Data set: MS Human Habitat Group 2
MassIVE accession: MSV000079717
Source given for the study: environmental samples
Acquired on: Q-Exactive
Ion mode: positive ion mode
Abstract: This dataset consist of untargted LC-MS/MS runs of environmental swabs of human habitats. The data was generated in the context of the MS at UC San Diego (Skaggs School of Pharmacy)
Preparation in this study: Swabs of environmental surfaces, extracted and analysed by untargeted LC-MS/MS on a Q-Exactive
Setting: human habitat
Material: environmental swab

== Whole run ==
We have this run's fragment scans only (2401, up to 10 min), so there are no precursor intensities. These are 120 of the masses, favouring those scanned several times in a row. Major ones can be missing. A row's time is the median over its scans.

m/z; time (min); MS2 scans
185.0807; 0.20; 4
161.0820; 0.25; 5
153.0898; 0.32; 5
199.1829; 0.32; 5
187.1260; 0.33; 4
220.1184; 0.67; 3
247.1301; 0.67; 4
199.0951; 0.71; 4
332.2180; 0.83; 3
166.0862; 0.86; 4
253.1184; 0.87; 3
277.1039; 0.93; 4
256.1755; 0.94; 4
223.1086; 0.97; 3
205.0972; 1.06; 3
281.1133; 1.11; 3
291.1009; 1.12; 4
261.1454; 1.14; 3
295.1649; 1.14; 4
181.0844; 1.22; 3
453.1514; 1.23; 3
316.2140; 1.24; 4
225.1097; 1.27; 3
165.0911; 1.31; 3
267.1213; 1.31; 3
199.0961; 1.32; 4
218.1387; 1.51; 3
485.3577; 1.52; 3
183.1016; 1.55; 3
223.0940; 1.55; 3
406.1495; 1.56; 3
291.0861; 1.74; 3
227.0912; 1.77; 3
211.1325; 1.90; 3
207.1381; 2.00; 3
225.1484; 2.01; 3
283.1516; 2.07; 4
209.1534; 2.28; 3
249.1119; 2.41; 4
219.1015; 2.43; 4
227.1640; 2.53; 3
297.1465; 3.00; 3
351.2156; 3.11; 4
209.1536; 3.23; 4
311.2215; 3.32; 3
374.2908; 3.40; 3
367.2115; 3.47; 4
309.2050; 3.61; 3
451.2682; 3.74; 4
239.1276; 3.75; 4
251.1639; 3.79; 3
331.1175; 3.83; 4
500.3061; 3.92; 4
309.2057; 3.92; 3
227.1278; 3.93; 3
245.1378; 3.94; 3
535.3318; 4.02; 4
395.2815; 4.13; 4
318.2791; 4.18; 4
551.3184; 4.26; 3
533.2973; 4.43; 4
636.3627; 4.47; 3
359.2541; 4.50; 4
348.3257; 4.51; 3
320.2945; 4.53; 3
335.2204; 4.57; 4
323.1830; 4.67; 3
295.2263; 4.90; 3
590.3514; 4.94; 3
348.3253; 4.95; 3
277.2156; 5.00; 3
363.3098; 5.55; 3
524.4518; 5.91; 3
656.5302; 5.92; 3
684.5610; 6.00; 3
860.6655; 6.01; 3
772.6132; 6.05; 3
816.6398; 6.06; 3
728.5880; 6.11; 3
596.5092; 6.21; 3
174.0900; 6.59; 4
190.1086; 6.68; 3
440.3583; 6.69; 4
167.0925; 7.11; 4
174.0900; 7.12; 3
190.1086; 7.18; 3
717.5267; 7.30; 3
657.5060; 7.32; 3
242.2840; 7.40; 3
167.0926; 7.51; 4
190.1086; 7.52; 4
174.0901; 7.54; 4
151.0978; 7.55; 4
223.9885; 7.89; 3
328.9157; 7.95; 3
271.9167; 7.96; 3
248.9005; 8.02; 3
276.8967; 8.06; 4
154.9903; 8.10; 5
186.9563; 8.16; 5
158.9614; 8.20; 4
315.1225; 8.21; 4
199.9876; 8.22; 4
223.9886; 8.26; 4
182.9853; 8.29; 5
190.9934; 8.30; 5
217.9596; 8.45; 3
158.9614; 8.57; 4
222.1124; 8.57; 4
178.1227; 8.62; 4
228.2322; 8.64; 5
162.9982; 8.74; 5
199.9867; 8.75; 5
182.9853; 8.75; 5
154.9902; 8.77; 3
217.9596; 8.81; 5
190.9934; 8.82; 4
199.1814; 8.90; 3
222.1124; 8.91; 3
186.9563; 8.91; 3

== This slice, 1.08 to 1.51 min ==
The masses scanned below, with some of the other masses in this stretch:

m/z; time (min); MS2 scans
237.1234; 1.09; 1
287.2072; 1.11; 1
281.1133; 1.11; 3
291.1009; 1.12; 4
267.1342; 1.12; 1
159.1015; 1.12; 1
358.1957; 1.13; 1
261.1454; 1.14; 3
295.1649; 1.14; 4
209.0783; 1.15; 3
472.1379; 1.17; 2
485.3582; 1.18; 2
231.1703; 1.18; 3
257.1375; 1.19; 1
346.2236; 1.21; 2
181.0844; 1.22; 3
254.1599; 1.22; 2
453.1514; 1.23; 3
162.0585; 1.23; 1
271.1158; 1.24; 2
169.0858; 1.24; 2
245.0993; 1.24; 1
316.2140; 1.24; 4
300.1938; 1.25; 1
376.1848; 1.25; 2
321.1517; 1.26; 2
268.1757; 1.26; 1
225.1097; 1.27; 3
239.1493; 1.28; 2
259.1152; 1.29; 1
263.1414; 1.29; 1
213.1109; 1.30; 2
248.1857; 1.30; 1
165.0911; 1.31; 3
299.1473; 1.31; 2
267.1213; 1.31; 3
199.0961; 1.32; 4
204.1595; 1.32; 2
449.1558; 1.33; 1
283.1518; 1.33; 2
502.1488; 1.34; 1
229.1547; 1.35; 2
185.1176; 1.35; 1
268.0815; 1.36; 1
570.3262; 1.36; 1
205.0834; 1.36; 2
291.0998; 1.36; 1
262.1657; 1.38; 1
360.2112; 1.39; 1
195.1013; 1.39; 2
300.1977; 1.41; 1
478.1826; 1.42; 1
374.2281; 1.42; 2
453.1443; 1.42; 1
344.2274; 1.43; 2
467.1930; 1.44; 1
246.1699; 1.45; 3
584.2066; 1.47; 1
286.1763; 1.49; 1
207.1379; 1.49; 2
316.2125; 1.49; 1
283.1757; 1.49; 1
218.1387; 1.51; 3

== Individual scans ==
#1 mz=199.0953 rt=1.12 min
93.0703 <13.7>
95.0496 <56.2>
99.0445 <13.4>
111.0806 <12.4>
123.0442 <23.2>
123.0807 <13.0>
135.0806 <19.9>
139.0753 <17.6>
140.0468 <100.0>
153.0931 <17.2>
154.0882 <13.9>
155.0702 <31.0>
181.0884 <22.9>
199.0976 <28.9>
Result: C10H15O4+; most likely C10H14O4 as [M+H]+. No structure assigned. This scan alone may not settle the call.
Fragment ions:
m/z 93.0703 C7H9+ loss of C3H6O4
m/z 95.0496 C6H7O+ loss of C4H8O3
m/z 99.0445 C5H7O2+ loss of C5H8O2
m/z 111.0806 C7H11O+ loss of C3H4O3
m/z 123.0442 C7H7O2+ loss of C3H8O2
m/z 123.0807 C8H11O+ loss of C2H4O3
m/z 135.0806 C9H11O+ loss of CH2O2 + H2O
m/z 139.0753 C8H11O2+ loss of C2H4O2
m/z 140.0468 C7H8O3+•
m/z 155.0702 C8H11O3+ loss of C2H4O
m/z 199.0976 C10H15O4+ (precursor)

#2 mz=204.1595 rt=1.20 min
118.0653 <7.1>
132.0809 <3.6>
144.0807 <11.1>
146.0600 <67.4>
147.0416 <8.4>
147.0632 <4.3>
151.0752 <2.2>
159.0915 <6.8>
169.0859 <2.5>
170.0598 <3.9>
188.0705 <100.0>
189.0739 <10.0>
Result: Best ion formula, uncertain: C10H22NO3+. This spectrum alone may not be enough to confirm it. Some main peaks are unassigned, so the spectrum may be mixed.

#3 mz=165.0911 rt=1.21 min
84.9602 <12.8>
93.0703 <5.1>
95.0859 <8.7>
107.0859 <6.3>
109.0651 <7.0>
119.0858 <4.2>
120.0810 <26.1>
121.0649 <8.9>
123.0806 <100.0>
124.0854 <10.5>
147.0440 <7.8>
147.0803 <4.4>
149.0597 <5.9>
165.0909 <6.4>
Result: Neutral losses: C2H2O to 123.0806. Formula candidates: C10H13O2+, score 0.86. Under C10H13O2+: fragments: 149.0597 C9H9O2+, 147.0803 C10H11O+, 123.0806 C8H11O+, 121.0649 C8H9O+, 119.0858 C9H11+, 109.0651 C7H9O+, 107.0859 C8H11+, 95.0859 C7H11+, 93.0703 C7H9+.

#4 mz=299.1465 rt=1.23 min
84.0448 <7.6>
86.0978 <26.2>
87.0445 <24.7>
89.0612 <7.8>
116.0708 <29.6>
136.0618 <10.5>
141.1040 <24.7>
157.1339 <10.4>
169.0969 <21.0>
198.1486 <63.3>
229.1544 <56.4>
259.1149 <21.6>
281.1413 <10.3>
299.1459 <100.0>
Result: Fragments with one fitting formula: 157.1339 C8H17N2O+, 116.0708 C5H10NO2+, 87.0445 C4H7O2+, 84.0448 C4H6NO+. Formula candidates: C11H19N6O4+, score 0.13.

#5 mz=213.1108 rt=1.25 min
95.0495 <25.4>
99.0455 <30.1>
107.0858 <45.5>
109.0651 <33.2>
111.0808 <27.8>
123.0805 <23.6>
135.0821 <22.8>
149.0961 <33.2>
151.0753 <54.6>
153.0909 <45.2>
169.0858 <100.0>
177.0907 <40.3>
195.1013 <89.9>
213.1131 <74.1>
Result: Neutral losses: H2O to 195.1013, 2 H2O to 177.0907, C2H4O2 to 153.0909, CH2O2 + H2O to 149.0961. Fragments with one fitting formula: 123.0805 C8H11O+, 111.0808 C7H11O+, 109.0651 C7H9O+, 107.0858 C8H11+, 95.0495 C6H7O+.

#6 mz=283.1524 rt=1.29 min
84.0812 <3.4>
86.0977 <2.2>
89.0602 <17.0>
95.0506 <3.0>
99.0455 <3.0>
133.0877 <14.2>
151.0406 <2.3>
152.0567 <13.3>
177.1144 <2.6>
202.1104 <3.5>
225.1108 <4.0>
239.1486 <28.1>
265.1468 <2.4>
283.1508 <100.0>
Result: Fragments with one fitting formula: 89.0602 C4H9O2+, 84.0812 C5H10N+. Commonly read as 89.0602 (polyethylene glycol unit), though other structures fit.

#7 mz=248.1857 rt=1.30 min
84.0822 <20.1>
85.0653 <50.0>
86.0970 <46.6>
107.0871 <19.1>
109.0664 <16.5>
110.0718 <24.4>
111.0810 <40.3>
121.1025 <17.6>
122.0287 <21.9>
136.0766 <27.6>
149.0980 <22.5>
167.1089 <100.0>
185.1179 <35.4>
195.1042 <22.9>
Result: Best ion formula, uncertain: C12H26NO4+.

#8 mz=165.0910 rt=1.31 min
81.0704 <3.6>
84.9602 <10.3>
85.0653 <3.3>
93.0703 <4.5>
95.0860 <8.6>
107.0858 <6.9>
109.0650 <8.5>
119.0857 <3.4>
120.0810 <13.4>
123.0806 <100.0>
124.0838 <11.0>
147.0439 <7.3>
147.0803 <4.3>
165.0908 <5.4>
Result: Neutral losses: C2H2O to 123.0806. Formula candidates: C10H13O2+, score 0.87. Under C10H13O2+: fragment formulas: 147.0803 C10H11O+, 123.0806 C8H11O+, 109.0650 C7H9O+, 107.0858 C8H11+, 95.0860 C7H11+, 93.0703 C7H9+.

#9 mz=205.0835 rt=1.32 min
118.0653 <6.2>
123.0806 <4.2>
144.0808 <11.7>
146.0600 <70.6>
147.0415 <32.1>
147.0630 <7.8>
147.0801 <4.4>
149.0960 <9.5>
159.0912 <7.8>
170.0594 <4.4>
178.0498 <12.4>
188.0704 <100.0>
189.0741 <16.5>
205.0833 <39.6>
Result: Best ion formula, uncertain: C10H14NaO3+. Some main peaks are unassigned, so the spectrum may be mixed.

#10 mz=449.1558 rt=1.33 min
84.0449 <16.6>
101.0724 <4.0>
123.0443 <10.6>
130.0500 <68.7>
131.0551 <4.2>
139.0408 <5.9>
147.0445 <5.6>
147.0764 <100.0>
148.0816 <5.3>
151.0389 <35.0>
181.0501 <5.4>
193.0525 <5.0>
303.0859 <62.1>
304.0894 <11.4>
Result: C21H25N2O9+; most likely C21H24N2O9 as [M+H]+. No structure assigned.
Possible structures for C21H24N2O9 [M+H]+ (probability):
NC(=O)CCC(NCc1c(O)cc(O)c2c1OC(c1ccc(O)c(O)c1)C(O)C2)C(=O)O (in silico), p=0.15
something else, p=0.85
Fragment ions:
m/z 84.0449 C4H6NO+
m/z 123.0443 C7H7O2+
m/z 130.0500 C5H8NO3+
m/z 147.0445 C9H7O2+
m/z 147.0764 C5H11N2O3+
m/z 151.0389 C8H7O3+
m/z 181.0501 C9H9O4+
m/z 303.0859 C16H15O6+ loss of C5H10N2O3

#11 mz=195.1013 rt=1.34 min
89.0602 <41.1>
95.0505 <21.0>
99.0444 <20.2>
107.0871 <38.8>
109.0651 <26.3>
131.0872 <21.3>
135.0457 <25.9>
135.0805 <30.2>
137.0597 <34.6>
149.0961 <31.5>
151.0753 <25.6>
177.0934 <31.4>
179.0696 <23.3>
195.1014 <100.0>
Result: Neutral losses: CH2O2 to 149.0961, C2H4O2 to 135.0805. Fragments with one fitting formula: 135.0805 C9H11O+, 109.0651 C7H9O+, 99.0444 C5H7O2+, 89.0602 C4H9O2+. Commonly read as 89.0602 (polyethylene glycol unit), though other structures fit.

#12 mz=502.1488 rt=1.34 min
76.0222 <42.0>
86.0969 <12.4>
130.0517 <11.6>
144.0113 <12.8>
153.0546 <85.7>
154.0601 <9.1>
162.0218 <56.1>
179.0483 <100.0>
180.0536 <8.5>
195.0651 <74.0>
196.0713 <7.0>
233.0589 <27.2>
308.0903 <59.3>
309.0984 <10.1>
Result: C20H28N3O10S+; most likely C20H27N3O10S as [M+H]+. No structure assigned. Class: Carboxylic acids and derivatives.
Fragment ions:
m/z 76.0222 C2H6NS+
m/z 86.0969 C5H12N+
m/z 144.0113 C5H6NO2S+
m/z 153.0546 C8H9O3+
m/z 162.0218 C5H8NO3S+
m/z 179.0483 C5H11N2O3S+
m/z 195.0651 C10H11O4+
m/z 308.0903 C10H18N3O6S+ loss of C10H10O4
m/z 309.0984 C15H17O7+ loss of C5H11N3O3S

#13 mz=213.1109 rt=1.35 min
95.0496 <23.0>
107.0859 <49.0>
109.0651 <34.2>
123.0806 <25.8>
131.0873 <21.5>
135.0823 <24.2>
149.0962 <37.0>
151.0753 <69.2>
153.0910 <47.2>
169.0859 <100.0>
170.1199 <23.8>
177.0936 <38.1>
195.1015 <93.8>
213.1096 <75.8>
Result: Neutral losses: H2O to 195.1015, C2H4O2 to 153.0910, CH2O2 + H2O to 149.0962. Fragments with one fitting formula: 149.0962 C10H13O+, 123.0806 C8H11O+, 109.0651 C7H9O+, 107.0859 C8H11+, 95.0496 C6H7O+.

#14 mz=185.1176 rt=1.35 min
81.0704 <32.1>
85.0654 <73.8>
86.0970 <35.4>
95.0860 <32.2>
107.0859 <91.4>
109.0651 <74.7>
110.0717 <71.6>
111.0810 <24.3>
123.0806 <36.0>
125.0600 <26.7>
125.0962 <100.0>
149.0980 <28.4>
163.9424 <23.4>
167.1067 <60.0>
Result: Neutral losses: H2O to 167.1067, C2H4O2 to 125.0962. Fragments with one fitting formula: 125.0962 C8H13O+, 125.0600 C7H9O2+, 123.0806 C8H11O+, 111.0810 C7H11O+, 109.0651 C7H9O+, 107.0859 C8H11+, 95.0860 C7H11+, 85.0654 C5H9O+, 81.0704 C6H9+.

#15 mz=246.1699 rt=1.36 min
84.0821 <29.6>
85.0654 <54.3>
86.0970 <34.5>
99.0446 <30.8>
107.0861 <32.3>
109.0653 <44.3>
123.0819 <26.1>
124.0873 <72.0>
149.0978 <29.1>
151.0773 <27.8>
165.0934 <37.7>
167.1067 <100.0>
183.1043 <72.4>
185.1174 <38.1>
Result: The ion is C12H24NO4+. This scan alone may not settle the call.

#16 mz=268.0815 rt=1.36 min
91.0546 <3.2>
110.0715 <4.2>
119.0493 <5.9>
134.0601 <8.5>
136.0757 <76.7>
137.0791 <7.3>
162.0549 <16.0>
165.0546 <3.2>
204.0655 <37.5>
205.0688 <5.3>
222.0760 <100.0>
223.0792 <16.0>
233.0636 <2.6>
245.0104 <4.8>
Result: C12H14NO6+; most likely C12H13NO6 as [M+H]+. No structure assigned. Class: Carboxylic acids and derivatives.
Possible structures for C12H13NO6 [M+H]+ (probability):
O=C(O)CC(=O)NC(Cc1ccc(O)cc1)C(=O)O (in silico), p=0.16
something else, p=0.84
Fragment ions:
m/z 119.0493 C8H7O+ loss of C4H7NO5
m/z 134.0601 C8H8NO+ loss of C4H6O5
m/z 136.0757 C8H10NO+ loss of C4H4O5
m/z 162.0549 C9H8NO2+ loss of C3H6O4
m/z 204.0655 C11H10NO3+ loss of CH2O2 + H2O
m/z 222.0760 C11H12NO4+ loss of CH2O2

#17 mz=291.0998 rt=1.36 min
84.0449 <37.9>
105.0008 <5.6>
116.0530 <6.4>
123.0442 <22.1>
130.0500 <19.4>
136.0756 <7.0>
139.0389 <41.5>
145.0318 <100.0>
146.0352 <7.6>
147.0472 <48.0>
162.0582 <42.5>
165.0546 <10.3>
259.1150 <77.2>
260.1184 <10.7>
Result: C11H19N2O5S+; most likely C11H18N2O5S as [M+H]+. No structure assigned. This scan alone may not settle the call.
Possible structures for C11H18N2O5S [M+H]+ (probability):
CC=CSCC(NC(=O)CCC(N)C(=O)O)C(=O)O, p=0.46
something else, p=0.54
Fragment ions:
m/z 84.0449 C4H6NO+
m/z 105.0008 C3H5O2S+ loss of C8H14N2O3
m/z 116.0530 C5H10NS+ loss of C6H9NO5
m/z 123.0442 C7H7O2+ loss of C4H12N2O3S
m/z 130.0500 C5H8NO3+ loss of C6H11NO2S
m/z 136.0756 C8H10NO+ loss of C3H9NO4S
m/z 139.0389 C7H7O3+ loss of C4H12N2O2S
m/z 145.0318 C6H9O2S+ loss of C5H10N2O3
m/z 147.0472 C6H11O2S+ loss of C5H8N2O3
m/z 162.0582 C6H12NO2S+ loss of C5H7NO3
m/z 165.0546 C9H9O3+

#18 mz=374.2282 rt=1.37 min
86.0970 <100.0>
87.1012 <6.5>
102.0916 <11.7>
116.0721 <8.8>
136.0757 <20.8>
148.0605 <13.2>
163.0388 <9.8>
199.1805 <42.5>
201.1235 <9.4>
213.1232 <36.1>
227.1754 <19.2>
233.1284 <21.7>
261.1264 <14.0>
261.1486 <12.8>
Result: [M+H]+ of C17H31N3O6; a weak lead is Ile-Ile-Glu, CCC(C)C(N)C(=O)NC(C(=O)NC(CCC(=O)O)C(=O)O)C(C)CC or something close to it. This scan alone may not settle the call.
Possible structures for C17H31N3O6 [M+H]+ (probability):
Ile-Ile-Glu, CCC(C)C(N)C(=O)NC(C(=O)NC(CCC(=O)O)C(=O)O)C(C)CC, p=0.15
Leu-Leu-Glu, CC(C)CC(N)C(=O)NC(CC(C)C)C(=O)NC(CCC(=O)O)C(=O)O, p=0.09
Ile-Leu-Glu, CCC(C)C(N)C(=O)NC(CC(C)C)C(=O)NC(CCC(=O)O)C(=O)O, p=0.06
Leu-Ile-Glu, CCC(C)C(NC(=O)C(N)CC(C)C)C(=O)NC(CCC(=O)O)C(=O)O, p=0.04
something else, p=0.66
Fragment ions:
m/z 86.0970 C5H12N+
m/z 102.0916 C5H12NO+
m/z 136.0757 C8H10NO+
m/z 148.0605 C5H10NO4+
m/z 163.0388 C9H7O3+
m/z 199.1805 C11H23N2O+ loss of C6H9NO5
m/z 201.1235 C9H17N2O3+ loss of C8H15NO3
m/z 213.1232 C10H17N2O3+ loss of C7H15NO3
m/z 227.1754 C12H23N2O2+ loss of C5H9NO4
m/z 261.1486 C16H21O3+

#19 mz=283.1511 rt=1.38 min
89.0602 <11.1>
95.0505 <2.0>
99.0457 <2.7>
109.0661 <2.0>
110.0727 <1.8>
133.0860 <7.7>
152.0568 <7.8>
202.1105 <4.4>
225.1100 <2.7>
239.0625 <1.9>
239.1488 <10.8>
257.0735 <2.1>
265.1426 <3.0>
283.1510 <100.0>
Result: Fragments with one fitting formula: 133.0860 C6H13O3+, 89.0602 C4H9O2+. Commonly read as 133.0860 (polyethylene glycol unit), 89.0602 (polyethylene glycol unit), though other structures fit.

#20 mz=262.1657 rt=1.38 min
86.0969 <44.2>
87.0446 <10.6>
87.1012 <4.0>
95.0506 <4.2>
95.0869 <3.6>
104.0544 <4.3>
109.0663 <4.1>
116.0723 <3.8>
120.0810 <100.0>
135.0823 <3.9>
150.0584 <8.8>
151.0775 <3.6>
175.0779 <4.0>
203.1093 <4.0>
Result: Best ion formula, uncertain: C12H24NO5+. This scan alone may not settle the call.
Fragment ions:
m/z 86.0969 C5H12N+ loss of C7H12O5
m/z 87.0446 C4H7O2+ loss of C8H17NO3
m/z 120.0810 C8H10N+

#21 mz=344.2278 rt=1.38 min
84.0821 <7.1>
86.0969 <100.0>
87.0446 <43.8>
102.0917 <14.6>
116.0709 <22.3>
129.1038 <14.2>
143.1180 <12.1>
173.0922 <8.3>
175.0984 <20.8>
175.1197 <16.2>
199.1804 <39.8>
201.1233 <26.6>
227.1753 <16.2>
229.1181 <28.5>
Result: Best ion formula, uncertain: C14H34NO8+. This scan alone may not settle the call.
Fragment ions:
m/z 87.0446 C4H7O2+
m/z 175.0984 C11H13NO+•

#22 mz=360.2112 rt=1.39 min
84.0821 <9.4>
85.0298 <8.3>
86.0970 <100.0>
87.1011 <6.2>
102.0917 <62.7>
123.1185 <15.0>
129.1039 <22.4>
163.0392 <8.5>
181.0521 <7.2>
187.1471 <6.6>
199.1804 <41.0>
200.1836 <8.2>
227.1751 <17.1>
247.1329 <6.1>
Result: C16H30N3O6+; most likely C16H29N3O6 as [M+H]+. No structure assigned.
Fragment ions:
m/z 86.0970 C5H12N+
m/z 102.0917 C5H12NO+
m/z 163.0392 C9H7O3+
m/z 199.1804 C11H23N2O+ loss of C5H7NO5
m/z 227.1751 C12H23N2O2+ loss of C4H7NO4
m/z 247.1329 C15H19O3+

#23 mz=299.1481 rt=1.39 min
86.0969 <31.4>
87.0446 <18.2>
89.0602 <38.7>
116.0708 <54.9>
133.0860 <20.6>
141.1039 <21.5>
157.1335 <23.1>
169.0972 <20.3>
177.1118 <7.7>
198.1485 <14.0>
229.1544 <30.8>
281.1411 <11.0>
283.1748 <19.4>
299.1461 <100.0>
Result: Fragments with one fitting formula: 133.0860 C6H13O3+, 116.0708 C5H10NO2+, 89.0602 C4H9O2+, 87.0446 C4H7O2+, 86.0969 C5H12N+. Commonly read as 133.0860 (polyethylene glycol unit), 89.0602 (polyethylene glycol unit), 86.0969 (leucine or isoleucine immonium), though other structures fit.

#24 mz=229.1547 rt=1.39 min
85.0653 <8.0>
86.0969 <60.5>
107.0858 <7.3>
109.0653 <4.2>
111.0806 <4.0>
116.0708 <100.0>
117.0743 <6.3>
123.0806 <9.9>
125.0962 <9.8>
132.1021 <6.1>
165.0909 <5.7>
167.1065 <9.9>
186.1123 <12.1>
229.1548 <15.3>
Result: The ion is C11H21N2O3+. Class: Carboxylic acids and derivatives.
Fragment ions:
m/z 85.0653 C5H9O+ loss of C6H12N2O2
m/z 86.0969 C5H12N+ loss of C6H9NO3
m/z 107.0858 C8H11+ loss of C3H10N2O3
m/z 109.0653 C7H9O+ loss of C4H12N2O2
m/z 111.0806 C7H11O+ loss of C4H10N2O2
m/z 116.0708 C5H10NO2+ loss of C6H11NO
m/z 123.0806 C8H11O+ loss of C3H10N2O2
m/z 125.0962 C8H13O+ loss of C3H8N2O2
m/z 132.1021 C6H14NO2+ loss of C5H7NO
m/z 165.0909 C10H13O2+
m/z 167.1065 C10H15O2+ loss of CH6N2O
m/z 186.1123 C9H16NO3+ loss of C2H5N
m/z 229.1548 C11H21N2O3+ (precursor)

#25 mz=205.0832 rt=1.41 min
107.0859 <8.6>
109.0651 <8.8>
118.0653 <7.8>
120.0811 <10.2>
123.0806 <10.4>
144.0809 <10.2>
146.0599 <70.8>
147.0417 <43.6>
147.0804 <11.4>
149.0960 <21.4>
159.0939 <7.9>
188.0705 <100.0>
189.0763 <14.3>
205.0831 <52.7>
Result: Fragments with one fitting formula: 123.0806 C8H11O+, 109.0651 C7H9O+, 107.0859 C8H11+.

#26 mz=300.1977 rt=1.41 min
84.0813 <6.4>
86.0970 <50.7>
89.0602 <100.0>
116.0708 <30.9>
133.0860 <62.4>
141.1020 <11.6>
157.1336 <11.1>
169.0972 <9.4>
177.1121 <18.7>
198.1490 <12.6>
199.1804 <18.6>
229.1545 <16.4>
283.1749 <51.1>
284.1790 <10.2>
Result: Fragments with one fitting formula: 116.0708 C5H10NO2+, 89.0602 C4H9O2+, 86.0970 C5H12N+, 84.0813 C5H10N+. Commonly read as 89.0602 (polyethylene glycol unit), 86.0970 (leucine or isoleucine immonium), though other structures fit.

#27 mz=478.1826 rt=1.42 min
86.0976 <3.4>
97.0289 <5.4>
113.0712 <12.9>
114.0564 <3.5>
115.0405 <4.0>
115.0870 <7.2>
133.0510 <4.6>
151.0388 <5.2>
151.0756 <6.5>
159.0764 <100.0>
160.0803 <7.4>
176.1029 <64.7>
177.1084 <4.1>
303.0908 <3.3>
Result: Fragments with one fitting formula: 159.0764 C6H11N2O3+, 115.0870 C5H11N2O+, 113.0712 C5H9N2O+, 97.0289 C5H5O2+.

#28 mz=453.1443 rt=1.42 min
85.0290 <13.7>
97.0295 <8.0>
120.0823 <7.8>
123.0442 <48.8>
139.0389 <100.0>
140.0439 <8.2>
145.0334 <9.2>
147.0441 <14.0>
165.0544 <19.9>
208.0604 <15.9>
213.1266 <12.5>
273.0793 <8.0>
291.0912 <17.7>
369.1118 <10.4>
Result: Neutral losses: C6H10O5 to 291.0912. Fragments with one fitting formula: 123.0442 C7H7O2+, 85.0290 C4H5O2+.

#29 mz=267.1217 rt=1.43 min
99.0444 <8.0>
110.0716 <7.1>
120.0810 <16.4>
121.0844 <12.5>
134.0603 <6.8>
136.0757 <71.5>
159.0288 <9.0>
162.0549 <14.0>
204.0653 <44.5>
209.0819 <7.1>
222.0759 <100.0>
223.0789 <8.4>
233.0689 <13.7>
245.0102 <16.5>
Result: Fragments with one fitting formula: 120.0810 C8H10N+, 99.0444 C5H7O2+. Commonly read as 120.0810 (phenylalanine immonium), though other structures fit.

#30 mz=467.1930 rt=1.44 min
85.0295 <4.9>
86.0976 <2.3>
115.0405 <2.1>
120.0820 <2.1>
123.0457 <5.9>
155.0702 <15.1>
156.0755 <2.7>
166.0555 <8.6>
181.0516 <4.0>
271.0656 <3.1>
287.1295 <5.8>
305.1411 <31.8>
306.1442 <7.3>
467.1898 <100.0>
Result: Neutral losses: C6H10O5 to 305.1411, C6H12O6 to 287.1295.

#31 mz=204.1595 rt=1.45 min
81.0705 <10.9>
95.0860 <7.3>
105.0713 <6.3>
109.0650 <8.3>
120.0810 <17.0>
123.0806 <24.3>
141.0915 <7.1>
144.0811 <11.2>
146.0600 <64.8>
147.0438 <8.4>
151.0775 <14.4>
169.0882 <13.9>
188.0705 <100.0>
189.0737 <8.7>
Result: The ion is C10H22NO3+. This scan alone may not settle the call. Some main peaks are unassigned, so the spectrum may be mixed.

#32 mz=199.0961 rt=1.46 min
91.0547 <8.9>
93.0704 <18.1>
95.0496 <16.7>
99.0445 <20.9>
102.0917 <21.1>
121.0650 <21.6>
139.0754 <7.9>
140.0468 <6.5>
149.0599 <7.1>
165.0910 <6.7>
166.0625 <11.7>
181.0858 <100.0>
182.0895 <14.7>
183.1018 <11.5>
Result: The ion is C10H15O4+.
Fragment ions:
m/z 91.0547 C7H7+ loss of C3H8O4
m/z 93.0704 C7H9+ loss of C3H6O4
m/z 95.0496 C6H7O+ loss of C4H8O3
m/z 99.0445 C5H7O2+ loss of C5H8O2
m/z 121.0650 C8H9O+ loss of C2H6O3
m/z 139.0754 C8H11O2+ loss of C2H4O2
m/z 149.0599 C9H9O2+
m/z 166.0625 C9H10O3+•
m/z 181.0858 C10H13O3+ loss of H2O

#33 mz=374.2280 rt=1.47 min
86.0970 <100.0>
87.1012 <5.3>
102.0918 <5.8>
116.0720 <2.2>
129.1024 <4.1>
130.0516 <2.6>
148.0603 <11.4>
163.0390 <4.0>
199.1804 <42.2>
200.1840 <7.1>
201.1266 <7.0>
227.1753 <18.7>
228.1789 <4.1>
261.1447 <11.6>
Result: [M+H]+ of C17H31N3O6; a weak lead is Ile-Ile-Glu, CCC(C)C(N)C(=O)NC(C(=O)NC(CCC(=O)O)C(=O)O)C(C)CC or something close to it.
Possible structures for C17H31N3O6 [M+H]+ (probability):
Ile-Ile-Glu, CCC(C)C(N)C(=O)NC(C(=O)NC(CCC(=O)O)C(=O)O)C(C)CC, p=0.16
Leu-Leu-Glu, CC(C)CC(N)C(=O)NC(CC(C)C)C(=O)NC(CCC(=O)O)C(=O)O, p=0.10
Ile-Leu-Glu, CCC(C)C(N)C(=O)NC(CC(C)C)C(=O)NC(CCC(=O)O)C(=O)O, p=0.07
Leu-Ile-Glu, CCC(C)C(NC(=O)C(N)CC(C)C)C(=O)NC(CCC(=O)O)C(=O)O, p=0.05
something else, p=0.62
Fragment ions:
m/z 86.0970 C5H12N+
m/z 102.0918 C5H12NO+
m/z 129.1024 C6H13N2O+
m/z 148.0603 C5H10NO4+
m/z 199.1804 C11H23N2O+ loss of C6H9NO5
m/z 227.1753 C12H23N2O2+ loss of C5H9NO4
m/z 261.1447 C11H21N2O5+ loss of C6H11NO

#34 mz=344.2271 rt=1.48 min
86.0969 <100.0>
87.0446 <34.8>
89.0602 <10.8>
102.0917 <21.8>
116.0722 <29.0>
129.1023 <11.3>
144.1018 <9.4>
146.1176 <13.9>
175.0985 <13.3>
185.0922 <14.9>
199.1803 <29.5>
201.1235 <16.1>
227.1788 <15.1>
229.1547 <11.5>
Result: Best ion formula, uncertain: C14H34NO8+. This scan alone may not settle the call.
Fragment ions:
m/z 87.0446 C4H7O2+
m/z 89.0602 C4H9O2+
m/z 175.0985 C11H13NO+•

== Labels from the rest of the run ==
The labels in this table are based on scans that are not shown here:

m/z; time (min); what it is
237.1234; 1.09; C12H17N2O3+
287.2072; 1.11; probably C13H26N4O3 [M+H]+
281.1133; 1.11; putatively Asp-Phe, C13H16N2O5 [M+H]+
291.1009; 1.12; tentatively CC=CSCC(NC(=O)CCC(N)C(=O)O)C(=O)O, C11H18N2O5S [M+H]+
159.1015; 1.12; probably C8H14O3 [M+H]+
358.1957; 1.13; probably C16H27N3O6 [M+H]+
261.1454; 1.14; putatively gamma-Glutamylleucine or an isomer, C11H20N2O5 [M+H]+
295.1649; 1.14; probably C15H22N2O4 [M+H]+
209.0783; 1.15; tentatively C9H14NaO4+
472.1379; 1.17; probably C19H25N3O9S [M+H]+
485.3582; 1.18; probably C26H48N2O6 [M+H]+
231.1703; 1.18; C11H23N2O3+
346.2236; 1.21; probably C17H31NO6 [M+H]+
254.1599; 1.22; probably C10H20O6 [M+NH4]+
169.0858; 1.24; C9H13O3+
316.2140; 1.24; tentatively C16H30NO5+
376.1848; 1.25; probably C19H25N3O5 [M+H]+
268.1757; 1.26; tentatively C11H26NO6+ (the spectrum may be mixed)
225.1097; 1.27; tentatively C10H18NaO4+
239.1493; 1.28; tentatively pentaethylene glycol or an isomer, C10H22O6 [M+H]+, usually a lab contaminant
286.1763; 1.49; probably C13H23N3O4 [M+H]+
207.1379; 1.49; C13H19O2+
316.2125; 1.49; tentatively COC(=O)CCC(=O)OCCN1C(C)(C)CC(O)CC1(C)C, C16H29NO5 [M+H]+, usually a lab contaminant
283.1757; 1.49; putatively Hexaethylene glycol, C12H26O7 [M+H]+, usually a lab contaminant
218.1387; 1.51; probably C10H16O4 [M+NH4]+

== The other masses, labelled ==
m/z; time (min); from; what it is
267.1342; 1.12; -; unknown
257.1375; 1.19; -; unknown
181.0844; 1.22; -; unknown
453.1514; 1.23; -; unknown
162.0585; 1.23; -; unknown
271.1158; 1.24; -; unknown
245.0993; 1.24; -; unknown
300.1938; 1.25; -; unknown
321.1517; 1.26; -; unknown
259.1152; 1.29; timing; probably [M+Na]+ of the molecule that gives 254.1599 (C10H20O6)
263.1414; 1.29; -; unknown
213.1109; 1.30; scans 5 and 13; unknown
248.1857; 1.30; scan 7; tentatively C12H26NO4+
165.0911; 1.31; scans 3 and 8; unknown
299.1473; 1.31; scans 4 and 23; unknown
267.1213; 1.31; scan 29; unknown
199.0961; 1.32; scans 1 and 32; probably C10H14O4 [M+H]+
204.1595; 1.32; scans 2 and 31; tentatively C10H22NO3+ (the spectrum may be mixed)
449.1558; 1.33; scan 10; probably C21H24N2O9 [M+H]+
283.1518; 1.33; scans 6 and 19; unknown
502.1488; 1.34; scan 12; probably C20H27N3O10S [M+H]+
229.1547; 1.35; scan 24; C11H21N2O3+
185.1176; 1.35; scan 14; unknown
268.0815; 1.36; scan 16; probably C12H13NO6 [M+H]+
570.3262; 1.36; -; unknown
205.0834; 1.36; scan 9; tentatively C10H14NaO3+ (the spectrum may be mixed)
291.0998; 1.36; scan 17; probably C11H18N2O5S [M+H]+
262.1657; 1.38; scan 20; tentatively C12H24NO5+
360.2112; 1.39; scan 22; probably C16H29N3O6 [M+H]+
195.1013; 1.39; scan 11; unknown
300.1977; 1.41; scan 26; unknown
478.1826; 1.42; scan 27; unknown
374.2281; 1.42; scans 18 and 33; tentatively Ile-Ile-Glu or an isomer, C17H31N3O6 [M+H]+
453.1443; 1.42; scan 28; unknown
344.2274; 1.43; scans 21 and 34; tentatively C14H34NO8+
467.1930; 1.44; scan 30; unknown
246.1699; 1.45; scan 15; probably C12H24NO4+
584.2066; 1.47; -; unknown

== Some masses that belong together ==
- At 1.22 min, 2 masses probably come from one molecule, C10H20O6: 254.1599 [M+NH4]+ and 259.1152 [M+Na]+.